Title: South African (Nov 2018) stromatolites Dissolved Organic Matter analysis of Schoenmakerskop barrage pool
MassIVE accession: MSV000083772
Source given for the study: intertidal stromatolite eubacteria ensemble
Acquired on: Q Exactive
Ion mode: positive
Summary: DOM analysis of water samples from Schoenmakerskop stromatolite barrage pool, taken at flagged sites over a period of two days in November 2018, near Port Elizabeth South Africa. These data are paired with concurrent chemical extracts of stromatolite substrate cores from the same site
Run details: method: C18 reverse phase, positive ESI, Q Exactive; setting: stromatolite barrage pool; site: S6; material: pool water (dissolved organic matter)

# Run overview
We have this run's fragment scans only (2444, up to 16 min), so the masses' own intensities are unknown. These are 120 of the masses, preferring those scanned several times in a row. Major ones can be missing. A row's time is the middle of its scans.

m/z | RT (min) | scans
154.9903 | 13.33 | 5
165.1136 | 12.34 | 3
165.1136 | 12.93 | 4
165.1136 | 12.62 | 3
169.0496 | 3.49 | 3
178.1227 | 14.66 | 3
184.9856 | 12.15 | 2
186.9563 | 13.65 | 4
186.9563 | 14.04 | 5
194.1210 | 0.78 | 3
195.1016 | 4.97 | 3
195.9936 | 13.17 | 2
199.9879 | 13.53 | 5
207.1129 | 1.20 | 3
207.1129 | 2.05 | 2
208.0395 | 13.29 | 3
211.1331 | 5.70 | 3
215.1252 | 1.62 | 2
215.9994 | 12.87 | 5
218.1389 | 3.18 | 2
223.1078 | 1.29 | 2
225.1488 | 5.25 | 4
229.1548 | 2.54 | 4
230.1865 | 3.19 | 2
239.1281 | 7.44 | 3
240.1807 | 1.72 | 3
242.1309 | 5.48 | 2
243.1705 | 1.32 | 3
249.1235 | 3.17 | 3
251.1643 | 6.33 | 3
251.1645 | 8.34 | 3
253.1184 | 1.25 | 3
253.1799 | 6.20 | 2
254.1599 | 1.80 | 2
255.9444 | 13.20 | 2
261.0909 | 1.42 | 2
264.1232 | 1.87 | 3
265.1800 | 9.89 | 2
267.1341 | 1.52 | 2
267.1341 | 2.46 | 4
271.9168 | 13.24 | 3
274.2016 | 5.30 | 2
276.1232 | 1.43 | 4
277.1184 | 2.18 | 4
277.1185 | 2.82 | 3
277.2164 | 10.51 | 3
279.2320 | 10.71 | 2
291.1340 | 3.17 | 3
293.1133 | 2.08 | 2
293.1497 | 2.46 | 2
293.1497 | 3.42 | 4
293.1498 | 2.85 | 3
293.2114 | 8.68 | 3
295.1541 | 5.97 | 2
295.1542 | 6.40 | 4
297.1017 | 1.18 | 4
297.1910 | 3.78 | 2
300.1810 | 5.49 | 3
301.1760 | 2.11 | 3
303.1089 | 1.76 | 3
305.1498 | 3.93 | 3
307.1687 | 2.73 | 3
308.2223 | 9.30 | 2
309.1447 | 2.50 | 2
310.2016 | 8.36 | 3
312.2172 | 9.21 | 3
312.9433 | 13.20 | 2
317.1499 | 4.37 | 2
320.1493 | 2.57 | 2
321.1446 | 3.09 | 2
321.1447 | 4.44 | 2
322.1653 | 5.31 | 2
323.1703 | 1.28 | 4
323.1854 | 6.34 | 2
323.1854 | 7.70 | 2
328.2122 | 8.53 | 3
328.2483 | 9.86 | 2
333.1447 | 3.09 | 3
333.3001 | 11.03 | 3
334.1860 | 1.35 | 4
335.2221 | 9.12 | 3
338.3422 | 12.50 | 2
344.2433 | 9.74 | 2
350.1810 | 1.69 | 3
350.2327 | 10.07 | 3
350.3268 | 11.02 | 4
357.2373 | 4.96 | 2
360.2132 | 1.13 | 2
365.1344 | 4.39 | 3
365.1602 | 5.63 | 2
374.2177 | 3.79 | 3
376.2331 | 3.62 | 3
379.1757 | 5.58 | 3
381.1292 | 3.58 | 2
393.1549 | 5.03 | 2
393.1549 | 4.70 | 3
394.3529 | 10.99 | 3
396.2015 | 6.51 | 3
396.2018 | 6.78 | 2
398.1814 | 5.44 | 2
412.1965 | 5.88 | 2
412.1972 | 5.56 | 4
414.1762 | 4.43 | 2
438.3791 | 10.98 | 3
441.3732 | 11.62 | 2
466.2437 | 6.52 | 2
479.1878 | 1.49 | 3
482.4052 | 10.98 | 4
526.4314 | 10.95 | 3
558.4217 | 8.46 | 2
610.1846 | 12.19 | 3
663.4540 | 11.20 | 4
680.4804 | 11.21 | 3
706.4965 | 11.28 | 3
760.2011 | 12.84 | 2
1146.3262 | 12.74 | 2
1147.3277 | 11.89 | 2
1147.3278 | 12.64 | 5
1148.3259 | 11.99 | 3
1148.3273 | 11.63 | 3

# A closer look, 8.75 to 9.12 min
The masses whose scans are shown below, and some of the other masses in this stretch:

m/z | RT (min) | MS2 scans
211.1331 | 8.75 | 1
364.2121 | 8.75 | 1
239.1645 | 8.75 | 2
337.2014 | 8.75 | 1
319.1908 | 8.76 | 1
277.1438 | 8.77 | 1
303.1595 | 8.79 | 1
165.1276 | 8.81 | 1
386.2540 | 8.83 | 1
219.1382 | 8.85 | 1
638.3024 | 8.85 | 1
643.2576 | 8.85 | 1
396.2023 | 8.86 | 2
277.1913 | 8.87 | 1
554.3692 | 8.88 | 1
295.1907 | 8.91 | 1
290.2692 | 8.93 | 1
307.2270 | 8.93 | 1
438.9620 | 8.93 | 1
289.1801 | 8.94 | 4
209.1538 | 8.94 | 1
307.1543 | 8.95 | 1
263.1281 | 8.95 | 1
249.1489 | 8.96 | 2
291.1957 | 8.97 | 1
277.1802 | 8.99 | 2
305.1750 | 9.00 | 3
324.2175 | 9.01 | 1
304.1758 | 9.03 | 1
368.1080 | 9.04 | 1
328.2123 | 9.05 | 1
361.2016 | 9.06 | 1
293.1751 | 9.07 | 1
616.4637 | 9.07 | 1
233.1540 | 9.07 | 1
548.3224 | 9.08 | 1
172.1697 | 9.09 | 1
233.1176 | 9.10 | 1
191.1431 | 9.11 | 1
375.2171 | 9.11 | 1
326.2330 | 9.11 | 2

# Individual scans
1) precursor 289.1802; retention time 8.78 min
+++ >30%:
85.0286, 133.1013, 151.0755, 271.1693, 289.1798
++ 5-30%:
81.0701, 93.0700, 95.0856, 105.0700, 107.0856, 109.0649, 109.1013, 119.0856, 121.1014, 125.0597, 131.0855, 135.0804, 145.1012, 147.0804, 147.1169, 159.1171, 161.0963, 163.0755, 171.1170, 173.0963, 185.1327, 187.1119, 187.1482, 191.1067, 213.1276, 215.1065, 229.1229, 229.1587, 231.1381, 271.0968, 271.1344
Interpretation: Ion formula C18H25O3+; adduct and structure open. Estimated probability 1.00.
Peak formulas, by exact mass: 81.0701 C6H9+; 85.0286 C4H5O2+; 93.0700 C7H9+; 95.0856 C7H11+; 105.0700 C8H9+; 107.0856 C8H11+; 109.0649 C7H9O+; 109.1013 C8H13+; 119.0856 C9H11+; 125.0597 C7H9O2+; 131.0855 C10H11+; 145.1012 C11H13+; 147.0804 C10H11O+; 147.1169 C11H15+; 151.0755 C9H11O2+; 159.1171 C12H15+; 161.0963 C11H13O+; 163.0755 C10H11O2+; 171.1170 C13H15+; 173.0963 C12H13O+; 185.1327 C14H17+; 187.1119 C13H15O+; 187.1482 C14H19+; 191.1067 C12H15O2+ (C6H10O lost); 213.1276 C15H17O+ (C3H8O2 lost); 215.1065 C14H15O2+ (C4H10O lost); 229.1229 C15H17O2+ (C3H8O lost); 229.1587 C16H21O+ (C2H4O2 lost); 231.1381 C15H19O2+ (C3H6O lost); 271.1693 C18H23O2+ (H2O lost); 289.1798 C18H25O3+ (precursor)

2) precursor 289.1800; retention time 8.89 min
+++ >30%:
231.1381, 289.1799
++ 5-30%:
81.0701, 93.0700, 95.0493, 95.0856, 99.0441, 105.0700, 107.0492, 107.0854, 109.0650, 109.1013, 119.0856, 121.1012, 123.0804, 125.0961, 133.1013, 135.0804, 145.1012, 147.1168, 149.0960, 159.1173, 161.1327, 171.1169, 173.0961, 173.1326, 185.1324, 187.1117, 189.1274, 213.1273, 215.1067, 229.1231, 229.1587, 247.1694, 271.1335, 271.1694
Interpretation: Ion formula C18H25O3+; adduct and structure open. Estimated probability 1.00.
Peak formulas, by exact mass: 81.0701 C6H9+; 93.0700 C7H9+; 95.0493 C6H7O+; 95.0856 C7H11+; 99.0441 C5H7O2+; 105.0700 C8H9+; 107.0492 C7H7O+; 107.0854 C8H11+; 109.0650 C7H9O+; 109.1013 C8H13+; 119.0856 C9H11+; 125.0961 C8H13O+; 145.1012 C11H13+; 147.1168 C11H15+; 149.0960 C10H13O+; 159.1173 C12H15+; 161.1327 C12H17+; 171.1169 C13H15+; 173.0961 C12H13O+; 173.1326 C13H17+; 185.1324 C14H17+; 187.1117 C13H15O+; 189.1274 C13H17O+; 213.1273 C15H17O+ (C3H8O2 lost); 215.1067 C14H15O2+ (C4H10O lost); 229.1231 C15H17O2+ (C3H8O lost); 229.1587 C16H21O+ (C2H4O2 lost); 231.1381 C15H19O2+ (C3H6O lost); 247.1694 C16H23O2+ (C2H2O lost); 271.1694 C18H23O2+ (H2O lost); 289.1799 C18H25O3+ (precursor)

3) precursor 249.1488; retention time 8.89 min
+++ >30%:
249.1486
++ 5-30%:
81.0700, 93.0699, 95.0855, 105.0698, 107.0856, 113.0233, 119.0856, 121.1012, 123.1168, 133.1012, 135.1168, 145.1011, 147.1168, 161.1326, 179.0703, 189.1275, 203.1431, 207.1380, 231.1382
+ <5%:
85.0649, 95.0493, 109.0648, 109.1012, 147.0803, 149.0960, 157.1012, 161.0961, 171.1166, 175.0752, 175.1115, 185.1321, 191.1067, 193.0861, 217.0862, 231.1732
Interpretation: Ion C15H21O3+, likely [M+H]+ of C15H20O3; structure open. Estimated probability 0.77.
Peak formulas, by exact mass: 81.0700 C6H9+; 85.0649 C5H9O+; 93.0699 C7H9+; 95.0493 C6H7O+; 95.0855 C7H11+; 105.0698 C8H9+; 107.0856 C8H11+; 109.0648 C7H9O+; 109.1012 C8H13+; 113.0233 C5H5O3+; 119.0856 C9H11+; 123.1168 C9H15+; 135.1168 C10H15+; 145.1011 C11H13+; 147.0803 C10H11O+; 147.1168 C11H15+; 149.0960 C10H13O+; 157.1012 C12H13+ (C3H8O3 lost); 161.0961 C11H13O+ (C4H8O2 lost); 161.1326 C12H17+ (C3H4O3 lost); 171.1166 C13H15+ (C2H6O3 lost); 175.0752 C11H11O2+ (C4H10O lost); 175.1115 C12H15O+ (C3H6O2 lost); 179.0703 C10H11O3+ (C5H10 lost); 185.1321 C14H17+ (CH2O2 + H2O lost); 189.1275 C13H17O+ (C2H4O2 lost); 191.1067 C12H15O2+ (C3H6O lost); 193.0861 C11H13O3+ (C4H8 lost); 203.1431 C14H19O+ (CH2O2 lost); 207.1380 C13H19O2+ (C2H2O lost); 231.1382 C15H19O2+ (H2O lost); 249.1486 C15H21O3+ (precursor)

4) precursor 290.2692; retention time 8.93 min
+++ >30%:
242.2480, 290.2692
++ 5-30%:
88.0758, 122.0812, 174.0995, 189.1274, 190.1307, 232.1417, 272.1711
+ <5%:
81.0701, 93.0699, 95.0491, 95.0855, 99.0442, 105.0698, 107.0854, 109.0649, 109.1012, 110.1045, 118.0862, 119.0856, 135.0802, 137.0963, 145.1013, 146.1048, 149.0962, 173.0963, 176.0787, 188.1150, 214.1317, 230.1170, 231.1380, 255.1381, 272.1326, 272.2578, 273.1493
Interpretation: Ion formula probably C16H36NO3+.

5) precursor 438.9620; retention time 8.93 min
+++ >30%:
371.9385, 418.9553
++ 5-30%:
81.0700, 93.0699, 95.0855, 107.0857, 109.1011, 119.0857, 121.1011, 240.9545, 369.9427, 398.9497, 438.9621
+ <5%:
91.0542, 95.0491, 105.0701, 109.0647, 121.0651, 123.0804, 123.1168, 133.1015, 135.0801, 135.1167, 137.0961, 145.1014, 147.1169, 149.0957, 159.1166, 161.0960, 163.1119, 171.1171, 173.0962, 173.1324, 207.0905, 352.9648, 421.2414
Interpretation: Mass differences fit HF to 418.9553. Small ions: 119.0857 C9H11+, 109.1011 C8H13+, 107.0857 C8H11+, 95.0855 C7H11+, 93.0699 C7H9+, 81.0700 C6H9+.

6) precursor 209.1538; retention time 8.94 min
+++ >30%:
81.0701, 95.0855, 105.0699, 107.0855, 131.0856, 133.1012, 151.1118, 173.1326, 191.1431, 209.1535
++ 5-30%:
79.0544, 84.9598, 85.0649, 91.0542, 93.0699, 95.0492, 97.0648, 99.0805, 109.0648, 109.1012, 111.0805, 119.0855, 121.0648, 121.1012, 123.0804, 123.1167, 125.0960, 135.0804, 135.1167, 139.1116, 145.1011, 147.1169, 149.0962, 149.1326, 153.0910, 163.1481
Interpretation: Ion formula C13H21O2+; adduct and structure open. Estimated probability 1.00.
Peak formulas, by exact mass: 79.0544 C6H7+; 81.0701 C6H9+; 85.0649 C5H9O+; 91.0542 C7H7+; 93.0699 C7H9+; 95.0492 C6H7O+; 95.0855 C7H11+; 97.0648 C6H9O+; 99.0805 C6H11O+; 105.0699 C8H9+; 107.0855 C8H11+; 109.0648 C7H9O+; 109.1012 C8H13+; 111.0805 C7H11O+ (C6H10O lost); 119.0855 C9H11+ (C4H10O2 lost); 121.0648 C8H9O+ (C5H12O lost); 123.1167 C9H15+ (C4H6O2 lost); 125.0960 C8H13O+ (C5H8O lost); 131.0856 C10H11+; 135.1167 C10H15+ (C3H6O2 lost); 139.1116 C9H15O+ (C4H6O lost); 145.1011 C11H13+; 147.1169 C11H15+ (C2H6O2 lost); 149.0962 C10H13O+ (C3H8O lost); 149.1326 C11H17+ (C2H4O2 lost); 151.1118 C10H15O+ (C3H6O lost); 153.0910 C9H13O2+ (C4H8 lost); 163.1481 C12H19+ (CH2O2 lost); 173.1326 C13H17+ (2 H2O lost); 191.1431 C13H19O+ (H2O lost); 209.1535 C13H21O2+ (precursor)

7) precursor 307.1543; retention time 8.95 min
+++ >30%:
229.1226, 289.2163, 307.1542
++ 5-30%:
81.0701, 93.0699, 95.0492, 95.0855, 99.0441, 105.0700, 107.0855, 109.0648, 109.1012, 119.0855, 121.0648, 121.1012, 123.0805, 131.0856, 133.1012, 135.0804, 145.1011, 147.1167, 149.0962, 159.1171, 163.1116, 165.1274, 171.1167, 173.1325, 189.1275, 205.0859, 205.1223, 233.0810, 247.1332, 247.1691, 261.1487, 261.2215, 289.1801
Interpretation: Ion C17H23O5+, likely [M+H]+ of C17H22O5; structure open. Estimated probability 0.79.
Peak formulas, by exact mass: 81.0701 C6H9+; 93.0699 C7H9+; 95.0492 C6H7O+; 95.0855 C7H11+; 99.0441 C5H7O2+; 105.0700 C8H9+; 107.0855 C8H11+; 109.0648 C7H9O+; 109.1012 C8H13+; 119.0855 C9H11+; 121.0648 C8H9O+; 131.0856 C10H11+; 145.1011 C11H13+; 147.1167 C11H15+; 149.0962 C10H13O+; 159.1171 C12H15+; 163.1116 C11H15O+; 165.1274 C11H17O+; 171.1167 C13H15+; 173.1325 C13H17+; 189.1275 C13H17O+; 205.0859 C12H13O3+; 205.1223 C13H17O2+; 229.1226 C15H17O2+ (C2H6O3 lost); 233.0810 C13H13O4+ (C4H10O lost); 247.1332 C15H19O3+ (C2H4O2 lost); 261.1487 C16H21O3+ (CH2O2 lost); 307.1542 C17H23O5+ (precursor)

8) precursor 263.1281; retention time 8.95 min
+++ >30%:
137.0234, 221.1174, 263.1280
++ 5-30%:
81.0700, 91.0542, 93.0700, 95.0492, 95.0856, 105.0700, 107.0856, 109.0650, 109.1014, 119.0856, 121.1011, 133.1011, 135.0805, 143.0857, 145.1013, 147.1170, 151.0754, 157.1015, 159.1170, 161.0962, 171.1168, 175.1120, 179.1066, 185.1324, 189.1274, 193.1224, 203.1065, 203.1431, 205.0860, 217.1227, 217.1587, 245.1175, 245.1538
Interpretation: Ion formula C15H19O4+; adduct and structure open. Estimated probability 1.00.
Peak formulas, by exact mass: 81.0700 C6H9+; 91.0542 C7H7+; 93.0700 C7H9+; 95.0492 C6H7O+; 95.0856 C7H11+; 105.0700 C8H9+; 107.0856 C8H11+; 109.0650 C7H9O+; 109.1014 C8H13+; 119.0856 C9H11+; 137.0234 C7H5O3+; 143.0857 C11H11+; 145.1013 C11H13+; 147.1170 C11H15+; 151.0754 C9H11O2+; 157.1015 C12H13+; 159.1170 C12H15+; 161.0962 C11H13O+; 171.1168 C13H15+ (C2H4O4 lost); 175.1120 C12H15O+ (C3H4O3 lost); 179.1066 C11H15O2+ (C4H4O2 lost); 185.1324 C14H17+ (CH2O4 lost); 189.1274 C13H17O+ (C2H2O3 lost); 193.1224 C12H17O2+ (C3H2O2 lost); 203.1065 C13H15O2+ (C2H4O2 lost); 205.0860 C12H13O3+ (C3H6O lost); 217.1227 C14H17O2+ (CH2O2 lost); 221.1174 C13H17O3+ (C2H2O lost); 245.1175 C15H17O3+ (H2O lost); 263.1280 C15H19O4+ (precursor)

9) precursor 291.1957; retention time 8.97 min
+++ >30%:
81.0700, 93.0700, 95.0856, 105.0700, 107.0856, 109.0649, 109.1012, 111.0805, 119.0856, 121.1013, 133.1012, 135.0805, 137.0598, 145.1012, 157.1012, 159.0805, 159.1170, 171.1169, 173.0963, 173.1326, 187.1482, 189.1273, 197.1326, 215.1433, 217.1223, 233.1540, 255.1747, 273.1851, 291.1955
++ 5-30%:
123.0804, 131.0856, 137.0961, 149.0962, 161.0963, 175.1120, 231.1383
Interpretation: Ion formula C18H27O3+; adduct and structure open. Estimated probability 1.00.
Peak formulas, by exact mass: 81.0700 C6H9+; 93.0700 C7H9+; 95.0856 C7H11+; 105.0700 C8H9+; 107.0856 C8H11+; 109.0649 C7H9O+; 109.1012 C8H13+; 111.0805 C7H11O+; 119.0856 C9H11+; 131.0856 C10H11+; 137.0598 C8H9O2+; 137.0961 C9H13O+; 145.1012 C11H13+; 149.0962 C10H13O+; 157.1012 C12H13+; 159.0805 C11H11O+; 159.1170 C12H15+; 161.0963 C11H13O+; 171.1169 C13H15+; 173.0963 C12H13O+; 173.1326 C13H17+; 175.1120 C12H15O+; 187.1482 C14H19+; 189.1273 C13H17O+; 197.1326 C15H17+; 215.1433 C15H19O+ (C3H8O2 lost); 217.1223 C14H17O2+ (C4H10O lost); 231.1383 C15H19O2+ (C3H8O lost); 233.1540 C15H21O2+ (C3H6O lost); 255.1747 C18H23O+ (2 H2O lost); 273.1851 C18H25O2+ (H2O lost); 291.1955 C18H27O3+ (precursor)

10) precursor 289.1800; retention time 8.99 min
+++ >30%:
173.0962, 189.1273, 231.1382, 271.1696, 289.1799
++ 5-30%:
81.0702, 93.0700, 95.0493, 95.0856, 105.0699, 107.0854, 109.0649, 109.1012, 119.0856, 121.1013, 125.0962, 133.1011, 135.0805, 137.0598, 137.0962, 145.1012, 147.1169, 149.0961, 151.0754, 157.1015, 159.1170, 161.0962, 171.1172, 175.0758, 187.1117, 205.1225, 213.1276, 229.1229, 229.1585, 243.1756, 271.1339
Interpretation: Ion formula C18H25O3+; adduct and structure open. Estimated probability 0.99.
Peak formulas, by exact mass: 81.0702 C6H9+; 93.0700 C7H9+; 95.0493 C6H7O+; 95.0856 C7H11+; 105.0699 C8H9+; 107.0854 C8H11+; 109.0649 C7H9O+; 109.1012 C8H13+; 119.0856 C9H11+; 125.0962 C8H13O+; 137.0598 C8H9O2+; 137.0962 C9H13O+; 145.1012 C11H13+; 147.1169 C11H15+; 149.0961 C10H13O+; 151.0754 C9H11O2+; 157.1015 C12H13+; 159.1170 C12H15+; 161.0962 C11H13O+; 171.1172 C13H15+; 173.0962 C12H13O+; 175.0758 C11H11O2+; 187.1117 C13H15O+; 189.1273 C13H17O+; 205.1225 C13H17O2+ (C5H8O lost); 213.1276 C15H17O+ (C3H8O2 lost); 229.1229 C15H17O2+ (C3H8O lost); 229.1585 C16H21O+ (C2H4O2 lost); 231.1382 C15H19O2+ (C3H6O lost); 271.1696 C18H23O2+ (H2O lost); 289.1799 C18H25O3+ (precursor)

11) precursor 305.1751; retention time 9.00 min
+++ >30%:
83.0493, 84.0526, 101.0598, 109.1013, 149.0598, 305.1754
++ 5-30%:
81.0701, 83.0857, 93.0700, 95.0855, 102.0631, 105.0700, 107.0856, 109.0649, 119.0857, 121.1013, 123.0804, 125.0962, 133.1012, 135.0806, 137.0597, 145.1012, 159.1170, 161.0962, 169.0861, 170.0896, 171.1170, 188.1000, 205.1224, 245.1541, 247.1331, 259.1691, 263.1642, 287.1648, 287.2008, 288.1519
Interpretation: Ion formula C18H25O4+; adduct and structure open. Estimated probability 0.98.
Peak formulas, by exact mass: 81.0701 C6H9+; 83.0493 C5H7O+; 83.0857 C6H11+; 93.0700 C7H9+; 95.0855 C7H11+; 101.0598 C5H9O2+; 105.0700 C8H9+; 107.0856 C8H11+; 109.0649 C7H9O+; 109.1013 C8H13+; 119.0857 C9H11+; 125.0962 C8H13O+; 137.0597 C8H9O2+; 145.1012 C11H13+; 149.0598 C9H9O2+; 159.1170 C12H15+; 161.0962 C11H13O+; 169.0861 C9H13O3+; 171.1170 C13H15+; 205.1224 C13H17O2+; 245.1541 C16H21O2+ (C2H4O2 lost); 247.1331 C15H19O3+ (C3H6O lost); 259.1691 C17H23O2+ (CH2O2 lost); 263.1642 C16H23O3+ (C2H2O lost); 287.1648 C18H23O3+ (H2O lost); 305.1754 C18H25O4+ (precursor)
Structure candidates for C18H24O4 [M+H]+, most likely first: C=C1CCC(C2CC(=O)OC2=O)C(=O)CCC2C1CC2(C)C (0.07); CC(C)=CC(=O)C=C(C)CCC12CC(=O)CCC1OC(=O)C2 (0.03); something else (0.90)

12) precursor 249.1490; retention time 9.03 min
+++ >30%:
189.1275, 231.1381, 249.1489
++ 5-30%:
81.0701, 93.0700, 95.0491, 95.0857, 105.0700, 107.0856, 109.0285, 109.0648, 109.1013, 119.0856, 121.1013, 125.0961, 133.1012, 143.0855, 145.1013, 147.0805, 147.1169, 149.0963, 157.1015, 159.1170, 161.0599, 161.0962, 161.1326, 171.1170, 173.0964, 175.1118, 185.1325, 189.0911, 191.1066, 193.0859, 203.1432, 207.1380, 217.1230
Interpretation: Ion formula C15H21O3+; adduct and structure open. Estimated probability 1.00.
Peak formulas, by exact mass: 81.0701 C6H9+; 93.0700 C7H9+; 95.0491 C6H7O+; 95.0857 C7H11+; 105.0700 C8H9+; 107.0856 C8H11+; 109.0285 C6H5O2+; 109.0648 C7H9O+; 109.1013 C8H13+; 119.0856 C9H11+; 125.0961 C8H13O+; 143.0855 C11H11+; 145.1013 C11H13+; 147.0805 C10H11O+; 147.1169 C11H15+; 149.0963 C10H13O+; 157.1015 C12H13+ (C3H8O3 lost); 159.1170 C12H15+ (C3H6O3 lost); 161.0599 C10H9O2+ (C5H12O lost); 161.0962 C11H13O+ (C4H8O2 lost); 161.1326 C12H17+ (C3H4O3 lost); 171.1170 C13H15+ (C2H6O3 lost); 173.0964 C12H13O+ (C3H8O2 lost); 175.1118 C12H15O+ (C3H6O2 lost); 185.1325 C14H17+ (CH2O2 + H2O lost); 189.0911 C12H13O2+ (C3H8O lost); 189.1275 C13H17O+ (C2H4O2 lost); 191.1066 C12H15O2+ (C3H6O lost); 193.0859 C11H13O3+ (C4H8 lost); 203.1432 C14H19O+ (CH2O2 lost); 207.1380 C13H19O2+ (C2H2O lost); 217.1230 C14H17O2+ (CH4O lost); 231.1381 C15H19O2+ (H2O lost); 249.1489 C15H21O3+ (precursor)

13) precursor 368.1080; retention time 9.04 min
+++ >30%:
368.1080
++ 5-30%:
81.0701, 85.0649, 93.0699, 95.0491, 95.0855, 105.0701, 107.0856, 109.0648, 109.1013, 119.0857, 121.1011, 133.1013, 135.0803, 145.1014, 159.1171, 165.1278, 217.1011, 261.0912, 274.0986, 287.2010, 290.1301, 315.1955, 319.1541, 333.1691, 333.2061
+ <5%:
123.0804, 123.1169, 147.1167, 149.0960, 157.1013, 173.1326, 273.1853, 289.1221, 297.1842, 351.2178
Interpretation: Tentatively CC(C)c1nc(N(C)S(C)(=O)=O)nc(-c2ccc(F)cc2)c1C(=O)O or a related isomer (C16H18FN3O4S, [M+H]+). Estimated probability 0.50.
Peak formulas, by exact mass: 81.0701 C6H9+; 85.0649 C5H9O+; 93.0699 C7H9+; 95.0491 C6H7O+; 95.0855 C7H11+; 107.0856 C8H11+; 109.0648 C7H9O+; 109.1013 C8H13+; 123.1169 C9H15+; 147.1167 C11H15+; 149.0960 C10H13O+; 157.1013 C12H13+; 274.0986 C14H13FN3O2+ (C2H6O2S lost); 289.1221 C15H16FN3O2+•; 290.1301 C15H17FN3O2+ (CH2O2S lost); 368.1080 C16H19FN3O4S+ (precursor)
Structure candidates for C16H18FN3O4S [M+H]+, most likely first: CC(C)c1nc(N(C)S(C)(=O)=O)nc(-c2ccc(F)cc2)c1C(=O)O (0.28); something else (0.72)

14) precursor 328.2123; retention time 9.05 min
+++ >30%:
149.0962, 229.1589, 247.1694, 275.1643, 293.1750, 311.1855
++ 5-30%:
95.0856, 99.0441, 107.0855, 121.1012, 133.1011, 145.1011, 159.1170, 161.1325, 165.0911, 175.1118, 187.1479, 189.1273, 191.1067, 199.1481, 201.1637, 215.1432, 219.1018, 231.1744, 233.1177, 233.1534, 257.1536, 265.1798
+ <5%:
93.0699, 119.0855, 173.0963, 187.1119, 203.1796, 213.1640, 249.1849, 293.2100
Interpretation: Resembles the [M+NH4]+ spectrum of Isolactarorufin (CC1(C)CC2C(C1)C(C)(O)C13CC1(COC3=O)C2O, m/z 284.1856); the precursor differs by +C2H4O. Likely C17H26O5, observed as [M+NH4]+. Treat the relationship as a lead only.
Peak formulas, by exact mass: 93.0699 C7H9+; 95.0856 C7H11+; 99.0441 C5H7O2+; 107.0855 C8H11+; 119.0855 C9H11+; 145.1011 C11H13+; 149.0962 C10H13O+; 159.1170 C12H15+; 161.1325 C12H17+; 165.0911 C10H13O2+; 173.0963 C12H13O+; 175.1118 C12H15O+; 215.1432 C15H19O+; 229.1589 C16H21O+; 233.1534 C15H21O2+; 247.1694 C16H23O2+; 257.1536 C17H21O2+; 265.1798 C16H25O3+ (CH5NO2 lost); 275.1643 C17H23O3+ (2 H2O + NH3 lost); 293.1750 C17H25O4+ (H2O + NH3 lost); 311.1855 C17H27O5+ (NH3 lost)

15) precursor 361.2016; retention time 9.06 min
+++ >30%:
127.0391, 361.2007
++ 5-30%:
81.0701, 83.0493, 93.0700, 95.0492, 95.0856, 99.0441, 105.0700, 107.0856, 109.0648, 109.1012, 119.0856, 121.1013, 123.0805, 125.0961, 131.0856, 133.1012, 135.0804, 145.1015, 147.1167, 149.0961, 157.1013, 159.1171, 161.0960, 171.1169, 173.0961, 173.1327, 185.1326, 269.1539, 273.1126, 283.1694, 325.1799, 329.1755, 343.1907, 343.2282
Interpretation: Ion formula C21H29O5+; adduct and structure open. Estimated probability 1.00.
Peak formulas, by exact mass: 81.0701 C6H9+; 83.0493 C5H7O+; 93.0700 C7H9+; 95.0492 C6H7O+; 95.0856 C7H11+; 99.0441 C5H7O2+; 105.0700 C8H9+; 107.0856 C8H11+; 109.0648 C7H9O+; 109.1012 C8H13+; 119.0856 C9H11+; 125.0961 C8H13O+; 127.0391 C6H7O3+; 131.0856 C10H11+; 145.1015 C11H13+; 147.1167 C11H15+; 149.0961 C10H13O+; 157.1013 C12H13+; 159.1171 C12H15+; 161.0960 C11H13O+; 171.1169 C13H15+; 173.0961 C12H13O+; 173.1327 C13H17+; 185.1326 C14H17+; 269.1539 C18H21O2+ (C3H8O3 lost); 273.1126 C16H17O4+ (C5H12O lost); 283.1694 C19H23O2+ (C2H6O3 lost); 325.1799 C21H25O3+ (2 H2O lost); 329.1755 C20H25O4+ (CH4O lost); 343.1907 C21H27O4+ (H2O lost); 361.2007 C21H29O5+ (precursor)

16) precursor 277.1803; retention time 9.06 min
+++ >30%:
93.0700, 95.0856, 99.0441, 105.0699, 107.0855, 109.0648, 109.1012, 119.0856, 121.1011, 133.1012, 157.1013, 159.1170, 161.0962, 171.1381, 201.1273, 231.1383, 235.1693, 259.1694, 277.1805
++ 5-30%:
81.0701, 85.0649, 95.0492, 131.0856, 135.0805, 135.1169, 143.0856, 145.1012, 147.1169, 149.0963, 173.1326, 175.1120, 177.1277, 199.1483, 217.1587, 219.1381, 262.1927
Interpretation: Ion formula C17H25O3+; adduct and structure open. Estimated probability 1.00.
Peak formulas, by exact mass: 81.0701 C6H9+; 85.0649 C5H9O+; 93.0700 C7H9+; 95.0492 C6H7O+; 95.0856 C7H11+; 99.0441 C5H7O2+; 105.0699 C8H9+; 107.0855 C8H11+; 109.0648 C7H9O+; 109.1012 C8H13+; 119.0856 C9H11+; 131.0856 C10H11+; 135.1169 C10H15+; 143.0856 C11H11+; 145.1012 C11H13+; 147.1169 C11H15+; 149.0963 C10H13O+; 157.1013 C12H13+; 159.1170 C12H15+; 161.0962 C11H13O+; 171.1381 C10H19O2+; 173.1326 C13H17+; 175.1120 C12H15O+; 177.1277 C12H17O+; 199.1483 C15H19+ (C2H6O3 lost); 201.1273 C14H17O+ (C3H8O2 lost); 217.1587 C15H21O+ (C2H4O2 lost); 219.1381 C14H19O2+ (C3H6O lost); 231.1383 C15H19O2+ (C2H6O lost); 235.1693 C15H23O2+ (C2H2O lost); 259.1694 C17H23O2+ (H2O lost); 277.1805 C17H25O3+ (precursor)

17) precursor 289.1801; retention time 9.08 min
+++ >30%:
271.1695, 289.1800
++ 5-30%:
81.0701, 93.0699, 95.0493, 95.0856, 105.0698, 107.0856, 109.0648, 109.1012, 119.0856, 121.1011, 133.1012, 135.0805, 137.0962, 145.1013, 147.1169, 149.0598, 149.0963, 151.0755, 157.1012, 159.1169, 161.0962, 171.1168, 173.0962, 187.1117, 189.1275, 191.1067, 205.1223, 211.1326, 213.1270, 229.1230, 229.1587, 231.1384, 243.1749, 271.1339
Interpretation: Ion formula C18H25O3+; adduct and structure open. Estimated probability 0.99.
Peak formulas, by exact mass: 81.0701 C6H9+; 93.0699 C7H9+; 95.0493 C6H7O+; 95.0856 C7H11+; 105.0698 C8H9+; 107.0856 C8H11+; 109.0648 C7H9O+; 109.1012 C8H13+; 119.0856 C9H11+; 137.0962 C9H13O+; 145.1013 C11H13+; 147.1169 C11H15+; 149.0598 C9H9O2+; 149.0963 C10H13O+; 151.0755 C9H11O2+; 157.1012 C12H13+; 159.1169 C12H15+; 161.0962 C11H13O+; 171.1168 C13H15+; 173.0962 C12H13O+; 187.1117 C13H15O+; 189.1275 C13H17O+; 191.1067 C12H15O2+ (C6H10O lost); 205.1223 C13H17O2+ (C5H8O lost); 211.1326 C12H19O3+ (C6H6 lost); 213.1270 C15H17O+ (C3H8O2 lost); 229.1230 C15H17O2+ (C3H8O lost); 229.1587 C16H21O+ (C2H4O2 lost); 231.1384 C15H19O2+ (C3H6O lost); 243.1749 C17H23O+ (CH2O2 lost); 271.1695 C18H23O2+ (H2O lost); 289.1800 C18H25O3+ (precursor)

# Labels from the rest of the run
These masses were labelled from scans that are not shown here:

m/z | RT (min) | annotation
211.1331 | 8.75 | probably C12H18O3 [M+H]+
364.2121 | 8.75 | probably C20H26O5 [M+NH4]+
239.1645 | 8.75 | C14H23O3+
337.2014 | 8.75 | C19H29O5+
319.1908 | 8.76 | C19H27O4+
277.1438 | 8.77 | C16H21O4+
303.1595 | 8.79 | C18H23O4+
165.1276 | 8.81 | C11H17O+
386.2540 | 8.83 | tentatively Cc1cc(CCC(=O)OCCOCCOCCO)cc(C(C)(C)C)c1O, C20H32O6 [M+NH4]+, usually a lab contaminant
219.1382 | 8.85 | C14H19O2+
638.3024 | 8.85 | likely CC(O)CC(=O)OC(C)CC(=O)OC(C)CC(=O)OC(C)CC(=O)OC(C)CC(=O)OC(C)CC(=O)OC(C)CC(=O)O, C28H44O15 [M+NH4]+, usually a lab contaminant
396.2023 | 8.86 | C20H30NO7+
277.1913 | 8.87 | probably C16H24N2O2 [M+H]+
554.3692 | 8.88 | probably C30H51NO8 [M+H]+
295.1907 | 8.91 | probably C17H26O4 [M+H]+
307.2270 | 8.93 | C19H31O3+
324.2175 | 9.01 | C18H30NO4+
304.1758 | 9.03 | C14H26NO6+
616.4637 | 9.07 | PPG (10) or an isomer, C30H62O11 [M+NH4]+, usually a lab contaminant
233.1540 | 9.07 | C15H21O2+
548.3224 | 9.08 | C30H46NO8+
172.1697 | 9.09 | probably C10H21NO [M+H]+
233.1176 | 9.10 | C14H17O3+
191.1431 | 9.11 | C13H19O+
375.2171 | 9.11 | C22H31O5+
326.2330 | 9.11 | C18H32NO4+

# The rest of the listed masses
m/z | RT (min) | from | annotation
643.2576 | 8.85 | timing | probably [M+Na]+ of the molecule that gives 638.3024 (C28H44O15), usually a lab contaminant
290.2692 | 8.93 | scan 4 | tentatively C16H36NO3+
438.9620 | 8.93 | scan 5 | no label
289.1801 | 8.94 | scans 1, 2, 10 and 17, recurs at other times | C18H25O3+ (perhaps background, or a peak's tail)
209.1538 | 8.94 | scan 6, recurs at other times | C13H21O2+ (perhaps background, or a peak's tail)
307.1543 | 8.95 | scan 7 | probably C17H22O5 [M+H]+
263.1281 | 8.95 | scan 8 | C15H19O4+
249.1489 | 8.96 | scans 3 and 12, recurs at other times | probably C15H20O3 [M+H]+ (perhaps background, or a peak's tail)
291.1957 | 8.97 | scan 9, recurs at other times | C18H27O3+ (perhaps background, or a peak's tail)
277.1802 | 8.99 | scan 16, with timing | probably [M+H-H2O]+ of the molecule that gives 295.1907 (C17H26O4)
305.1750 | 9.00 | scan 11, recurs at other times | C18H25O4+ (perhaps background, or a peak's tail)
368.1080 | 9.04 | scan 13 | tentatively CC(C)c1nc(N(C)S(C)(=O)=O)nc(-c2ccc(F)cc2)c1C(=O)O or an isomer, C16H18FN3O4S [M+H]+
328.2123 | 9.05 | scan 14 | probably C17H26O5 [M+NH4]+
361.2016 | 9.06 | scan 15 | C21H29O5+
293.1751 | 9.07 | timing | probably [M+H-H2O]+ of the molecule that gives 328.2123 (C17H26O5)

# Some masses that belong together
- At 8.85 min, 2 masses probably come from one molecule, likely CC(O)CC(=O)OC(C)CC(=O)OC(C)CC(=O)OC(C)CC(=O)OC(C)CC(=O)OC(C)CC(=O)OC(C)CC(=O)O (C28H44O15), usually a lab contaminant: 638.3024 [M+NH4]+ and 643.2576 [M+Na]+.
- At 8.91 min, 2 masses probably come from one molecule, C17H26O4: 295.1907 [M+H]+ and 277.1802 [M+H-H2O]+.
- At 9.05 min, 2 masses probably come from one molecule, C17H26O5: 328.2123 [M+NH4]+ and 293.1751 [M+H-H2O]+.